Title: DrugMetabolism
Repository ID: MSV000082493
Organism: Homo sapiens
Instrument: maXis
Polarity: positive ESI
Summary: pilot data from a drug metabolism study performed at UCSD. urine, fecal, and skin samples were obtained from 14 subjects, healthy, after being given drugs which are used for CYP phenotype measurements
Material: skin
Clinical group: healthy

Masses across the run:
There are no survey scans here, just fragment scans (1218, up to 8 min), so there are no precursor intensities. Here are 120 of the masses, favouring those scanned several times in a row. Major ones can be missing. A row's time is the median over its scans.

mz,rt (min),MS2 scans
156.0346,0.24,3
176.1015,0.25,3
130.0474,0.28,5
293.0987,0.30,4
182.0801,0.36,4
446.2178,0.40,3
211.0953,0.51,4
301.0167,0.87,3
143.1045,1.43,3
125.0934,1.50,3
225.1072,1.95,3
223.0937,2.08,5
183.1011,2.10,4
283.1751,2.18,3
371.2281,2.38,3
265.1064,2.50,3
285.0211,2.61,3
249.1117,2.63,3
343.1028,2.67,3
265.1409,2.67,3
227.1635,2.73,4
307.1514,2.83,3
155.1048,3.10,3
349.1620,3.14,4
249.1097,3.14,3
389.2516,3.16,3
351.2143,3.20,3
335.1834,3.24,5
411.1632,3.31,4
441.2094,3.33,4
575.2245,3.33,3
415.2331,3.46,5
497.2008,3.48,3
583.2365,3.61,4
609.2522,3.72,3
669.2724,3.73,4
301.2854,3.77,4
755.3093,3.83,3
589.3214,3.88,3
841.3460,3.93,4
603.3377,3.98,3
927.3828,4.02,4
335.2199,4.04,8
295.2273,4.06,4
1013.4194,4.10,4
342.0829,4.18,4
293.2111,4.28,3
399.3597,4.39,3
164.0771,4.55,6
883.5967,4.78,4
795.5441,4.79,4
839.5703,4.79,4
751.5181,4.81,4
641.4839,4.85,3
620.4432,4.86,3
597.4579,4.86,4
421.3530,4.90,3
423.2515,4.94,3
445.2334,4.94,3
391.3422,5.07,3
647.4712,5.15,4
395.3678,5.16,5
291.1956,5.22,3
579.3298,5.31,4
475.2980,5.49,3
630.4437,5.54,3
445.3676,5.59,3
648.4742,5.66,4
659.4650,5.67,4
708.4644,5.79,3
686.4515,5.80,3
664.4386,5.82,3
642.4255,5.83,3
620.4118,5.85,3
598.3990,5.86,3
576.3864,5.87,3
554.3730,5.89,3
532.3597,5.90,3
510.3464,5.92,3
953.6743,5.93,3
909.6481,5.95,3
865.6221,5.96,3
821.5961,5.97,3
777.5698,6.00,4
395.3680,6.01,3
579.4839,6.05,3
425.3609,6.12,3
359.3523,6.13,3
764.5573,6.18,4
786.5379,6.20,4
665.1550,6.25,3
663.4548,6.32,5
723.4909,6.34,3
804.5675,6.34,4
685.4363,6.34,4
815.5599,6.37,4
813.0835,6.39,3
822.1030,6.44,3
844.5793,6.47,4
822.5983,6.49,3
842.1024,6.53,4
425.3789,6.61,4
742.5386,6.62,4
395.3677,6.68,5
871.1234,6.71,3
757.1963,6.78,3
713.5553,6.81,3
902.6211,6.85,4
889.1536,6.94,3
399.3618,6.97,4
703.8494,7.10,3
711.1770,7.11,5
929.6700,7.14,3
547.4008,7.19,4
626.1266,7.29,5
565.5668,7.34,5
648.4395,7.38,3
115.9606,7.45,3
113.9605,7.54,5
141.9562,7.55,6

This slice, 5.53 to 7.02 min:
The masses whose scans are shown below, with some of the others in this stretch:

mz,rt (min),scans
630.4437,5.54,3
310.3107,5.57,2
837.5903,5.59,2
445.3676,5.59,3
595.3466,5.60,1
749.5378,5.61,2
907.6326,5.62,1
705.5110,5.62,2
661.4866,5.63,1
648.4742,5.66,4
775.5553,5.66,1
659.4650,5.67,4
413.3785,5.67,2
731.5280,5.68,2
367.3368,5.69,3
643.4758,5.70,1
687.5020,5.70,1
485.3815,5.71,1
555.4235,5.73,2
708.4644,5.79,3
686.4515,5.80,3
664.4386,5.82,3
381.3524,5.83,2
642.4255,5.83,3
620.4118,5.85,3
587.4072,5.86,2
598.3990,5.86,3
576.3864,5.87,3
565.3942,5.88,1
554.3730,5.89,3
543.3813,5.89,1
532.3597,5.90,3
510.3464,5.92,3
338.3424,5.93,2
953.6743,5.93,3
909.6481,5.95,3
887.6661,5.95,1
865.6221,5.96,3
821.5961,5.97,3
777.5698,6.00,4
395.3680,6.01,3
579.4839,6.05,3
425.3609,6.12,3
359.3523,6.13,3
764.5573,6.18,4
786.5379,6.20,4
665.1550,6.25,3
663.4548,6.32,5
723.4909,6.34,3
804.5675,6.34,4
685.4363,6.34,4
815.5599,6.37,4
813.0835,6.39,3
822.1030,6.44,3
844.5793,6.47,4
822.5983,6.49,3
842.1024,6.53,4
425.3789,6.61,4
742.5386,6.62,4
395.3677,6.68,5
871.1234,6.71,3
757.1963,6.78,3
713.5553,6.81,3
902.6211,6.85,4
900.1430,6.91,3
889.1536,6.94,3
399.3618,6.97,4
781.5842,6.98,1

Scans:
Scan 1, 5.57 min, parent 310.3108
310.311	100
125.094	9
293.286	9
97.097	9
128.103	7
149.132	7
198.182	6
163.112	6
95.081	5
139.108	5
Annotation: A weak lead: FA 20:1 amide, C20H39NO, [M+H]+.

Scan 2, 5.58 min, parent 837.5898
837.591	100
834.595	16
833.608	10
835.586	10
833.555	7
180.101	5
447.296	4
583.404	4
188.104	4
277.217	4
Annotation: Tentative composition C42H86NaO14+. Another ion of the same compound would help confirm this.

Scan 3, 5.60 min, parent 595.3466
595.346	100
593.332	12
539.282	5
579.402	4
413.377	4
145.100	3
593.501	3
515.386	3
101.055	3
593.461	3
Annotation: Tentative composition C30H52NaO10+. Another ion of the same compound would help confirm this.

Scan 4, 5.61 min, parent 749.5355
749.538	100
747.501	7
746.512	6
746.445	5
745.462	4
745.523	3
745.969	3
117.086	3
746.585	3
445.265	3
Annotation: Tentative composition C38H78NaO12+. Another ion of the same compound would help confirm this.

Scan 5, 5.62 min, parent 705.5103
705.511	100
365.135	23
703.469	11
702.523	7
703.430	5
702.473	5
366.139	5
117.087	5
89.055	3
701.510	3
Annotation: Tentative composition C36H74NaO11+. Another ion of the same compound would help confirm this.

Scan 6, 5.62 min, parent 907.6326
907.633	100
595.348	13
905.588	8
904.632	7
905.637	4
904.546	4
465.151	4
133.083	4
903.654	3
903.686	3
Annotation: Tentative composition C46H92NaO15+. Another ion of the same compound would help confirm this.

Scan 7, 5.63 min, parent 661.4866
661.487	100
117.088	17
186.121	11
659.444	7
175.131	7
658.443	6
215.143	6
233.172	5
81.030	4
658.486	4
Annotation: The ion is C34H70NaO10+. Another ion of the same compound would help confirm this.

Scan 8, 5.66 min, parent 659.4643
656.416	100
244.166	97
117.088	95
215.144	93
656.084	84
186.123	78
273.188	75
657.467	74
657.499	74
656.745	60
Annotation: No annotation.

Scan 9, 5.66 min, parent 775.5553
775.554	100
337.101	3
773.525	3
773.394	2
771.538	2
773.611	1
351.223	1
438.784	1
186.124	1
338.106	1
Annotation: Tentative composition C40H80NaO12+. Another ion of the same compound would help confirm this.

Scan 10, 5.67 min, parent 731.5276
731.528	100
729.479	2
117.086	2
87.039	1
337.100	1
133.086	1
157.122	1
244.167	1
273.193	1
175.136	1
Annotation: Tentative composition C38H76NaO11+. Another ion of the same compound would help confirm this.

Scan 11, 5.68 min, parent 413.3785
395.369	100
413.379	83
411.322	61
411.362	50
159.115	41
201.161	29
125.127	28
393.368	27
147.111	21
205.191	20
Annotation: Losses from the precursor: HF to 393.368. By mass alone: 147.111 C6H15N2O2+.

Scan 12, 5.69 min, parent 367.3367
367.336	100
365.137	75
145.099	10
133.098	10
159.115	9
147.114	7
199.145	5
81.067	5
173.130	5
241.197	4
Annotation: Tentative composition C27H43+.

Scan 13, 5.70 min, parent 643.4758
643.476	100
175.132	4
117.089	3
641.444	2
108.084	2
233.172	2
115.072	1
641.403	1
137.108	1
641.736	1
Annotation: Tentative composition C36H67O9+. This scan alone may not settle the call.

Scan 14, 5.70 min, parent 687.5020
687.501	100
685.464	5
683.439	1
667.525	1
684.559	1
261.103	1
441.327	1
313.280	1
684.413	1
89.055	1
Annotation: Tentative composition C36H72NaO10+. Another ion of the same compound would help confirm this.

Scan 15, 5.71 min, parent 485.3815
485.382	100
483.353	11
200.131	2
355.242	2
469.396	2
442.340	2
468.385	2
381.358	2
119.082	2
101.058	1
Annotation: The ion is C26H54NaO6+. Another ion of the same compound would help confirm this.

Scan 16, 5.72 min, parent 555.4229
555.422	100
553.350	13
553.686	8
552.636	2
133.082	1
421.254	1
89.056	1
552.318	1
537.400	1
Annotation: Tentative composition C30H60NaO7+. Another ion of the same compound would help confirm this.

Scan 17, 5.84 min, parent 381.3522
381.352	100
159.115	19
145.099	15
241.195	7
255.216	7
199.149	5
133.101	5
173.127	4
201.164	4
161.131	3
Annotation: Formula candidates: C28H45+ 0.68. Assuming C28H45+: assigned ions: 241.195 C18H25+, 201.164 C15H21+, 161.131 C12H17+, 159.115 C12H15+, 145.099 C11H13+, 133.101 C10H13+.

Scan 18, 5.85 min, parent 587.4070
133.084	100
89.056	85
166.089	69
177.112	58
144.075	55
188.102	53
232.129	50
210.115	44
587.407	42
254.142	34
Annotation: By mass alone: 144.075 C5H10N3O2+.

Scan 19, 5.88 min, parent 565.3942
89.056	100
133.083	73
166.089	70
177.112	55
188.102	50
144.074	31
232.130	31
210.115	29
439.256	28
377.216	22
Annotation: By mass alone: 144.074 C5H10N3O2+.

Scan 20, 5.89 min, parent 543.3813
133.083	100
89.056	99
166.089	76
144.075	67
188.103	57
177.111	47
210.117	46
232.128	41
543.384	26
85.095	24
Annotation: By mass alone: 144.075 C5H10N3O2+.

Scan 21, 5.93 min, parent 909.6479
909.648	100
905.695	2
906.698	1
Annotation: Tentative composition C46H94NaO15+. Another ion of the same compound would help confirm this.

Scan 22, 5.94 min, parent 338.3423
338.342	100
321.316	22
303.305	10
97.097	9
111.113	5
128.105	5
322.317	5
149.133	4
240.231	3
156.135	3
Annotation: The ion is C22H44NO+. This scan alone may not settle the call.

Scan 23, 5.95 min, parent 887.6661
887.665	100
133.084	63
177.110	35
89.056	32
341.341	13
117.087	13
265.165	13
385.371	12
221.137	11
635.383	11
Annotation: Tentatively CCCCCCCCCCCCCCCCCCOCCOCCOCCOCCOCCOCCOCCOCCOCCOCCOCCOCCOCCOCCO or a related isomer (C46H94O15, [M+H]+). (p = 0.59).
Peak assignments: 133.084 C6H13O3+; 177.110 C8H17O4+; 221.137 C10H21O5+; 341.341 C22H45O2+; 635.383 C28H59O15+; 887.665 C46H95O15+ precursor

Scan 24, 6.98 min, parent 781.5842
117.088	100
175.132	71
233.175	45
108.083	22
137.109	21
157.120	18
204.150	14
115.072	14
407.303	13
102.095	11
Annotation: Tentative composition C45H81O10+.

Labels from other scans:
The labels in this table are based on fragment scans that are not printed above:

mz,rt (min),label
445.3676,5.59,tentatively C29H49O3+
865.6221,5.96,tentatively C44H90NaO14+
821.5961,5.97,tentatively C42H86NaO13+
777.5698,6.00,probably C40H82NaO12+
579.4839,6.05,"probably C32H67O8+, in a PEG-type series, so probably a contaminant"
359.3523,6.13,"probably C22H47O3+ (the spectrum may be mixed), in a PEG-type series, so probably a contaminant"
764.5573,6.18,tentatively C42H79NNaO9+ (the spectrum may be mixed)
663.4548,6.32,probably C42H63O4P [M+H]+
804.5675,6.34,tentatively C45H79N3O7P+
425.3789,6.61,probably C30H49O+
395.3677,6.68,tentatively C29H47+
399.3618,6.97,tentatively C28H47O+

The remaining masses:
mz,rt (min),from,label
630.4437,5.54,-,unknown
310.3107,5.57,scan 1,"tentatively FA 20:1 amide, C20H39NO [M+H]+"
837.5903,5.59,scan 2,tentatively C42H86NaO14+
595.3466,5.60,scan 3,tentatively C30H52NaO10+
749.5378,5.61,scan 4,tentatively C38H78NaO12+
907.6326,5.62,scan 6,tentatively C46H92NaO15+
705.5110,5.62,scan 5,tentatively C36H74NaO11+
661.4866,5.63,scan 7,probably C34H70NaO10+
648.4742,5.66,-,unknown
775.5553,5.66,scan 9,tentatively C40H80NaO12+
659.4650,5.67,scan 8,unknown
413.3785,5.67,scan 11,unknown
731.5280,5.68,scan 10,tentatively C38H76NaO11+
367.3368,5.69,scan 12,tentatively C27H43+
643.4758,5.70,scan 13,tentatively C36H67O9+
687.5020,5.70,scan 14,tentatively C36H72NaO10+
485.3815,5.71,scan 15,probably C26H54NaO6+
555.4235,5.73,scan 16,tentatively C30H60NaO7+
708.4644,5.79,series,"likely an ethoxylated polymer, in a series with steps of C2H4O"
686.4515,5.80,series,"likely an ethoxylated polymer, in a series with steps of C2H4O"
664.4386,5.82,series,"likely an ethoxylated polymer, in a series with steps of C2H4O"
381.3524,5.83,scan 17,unknown
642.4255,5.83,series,"likely an ethoxylated polymer, in a series with steps of C2H4O"
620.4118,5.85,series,"likely an ethoxylated polymer, in a series with steps of C2H4O"
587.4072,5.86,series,"likely an ethoxylated polymer, in a series with steps of C2H4O"
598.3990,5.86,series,"likely an ethoxylated polymer, in a series with steps of C2H4O"
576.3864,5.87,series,"likely an ethoxylated polymer, in a series with steps of C2H4O"
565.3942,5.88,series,"likely an ethoxylated polymer, in a series with steps of C2H4O"
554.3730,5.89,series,"likely an ethoxylated polymer, in a series with steps of C2H4O"
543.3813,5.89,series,"likely an ethoxylated polymer, in a series with steps of C2H4O"
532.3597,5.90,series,"likely an ethoxylated polymer, in a series with steps of C2H4O"
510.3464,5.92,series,"likely an ethoxylated polymer, in a series with steps of C2H4O"
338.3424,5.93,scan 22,probably C22H44NO+
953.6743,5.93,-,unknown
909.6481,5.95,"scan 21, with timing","probably [M+Na]+ of the molecule that gives 887.6661 (C46H94O15), usually a lab contaminant"
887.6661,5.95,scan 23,"tentatively CCCCCCCCCCCCCCCCCCOCCOCCOCCOCCOCCOCCOCCOCCOCCOCCOCCOCCOCCOCCO or an isomer, C46H94O15 [M+H]+, usually a lab contaminant"
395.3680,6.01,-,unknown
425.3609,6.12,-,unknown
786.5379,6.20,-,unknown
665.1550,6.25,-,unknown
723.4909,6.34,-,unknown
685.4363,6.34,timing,probably [M+Na]+ of the molecule that gives 663.4548 (C42H63O4P)
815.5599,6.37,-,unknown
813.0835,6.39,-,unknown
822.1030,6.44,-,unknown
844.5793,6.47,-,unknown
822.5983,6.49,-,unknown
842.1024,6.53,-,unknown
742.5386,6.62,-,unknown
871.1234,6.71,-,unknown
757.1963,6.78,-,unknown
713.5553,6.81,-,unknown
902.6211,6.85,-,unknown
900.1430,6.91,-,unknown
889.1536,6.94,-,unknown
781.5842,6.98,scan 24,tentatively C45H81O10+

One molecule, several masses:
- At 5.95 min, 2 masses probably come from one molecule, tentatively CCCCCCCCCCCCCCCCCCOCCOCCOCCOCCOCCOCCOCCOCCOCCOCCOCCOCCOCCOCCO or an isomer (C46H94O15), usually a lab contaminant: 887.6661 [M+H]+ and 909.6481 [M+Na]+.
- At 6.32 min, 2 masses probably come from one molecule, C42H63O4P: 663.4548 [M+H]+ and 685.4363 [M+Na]+.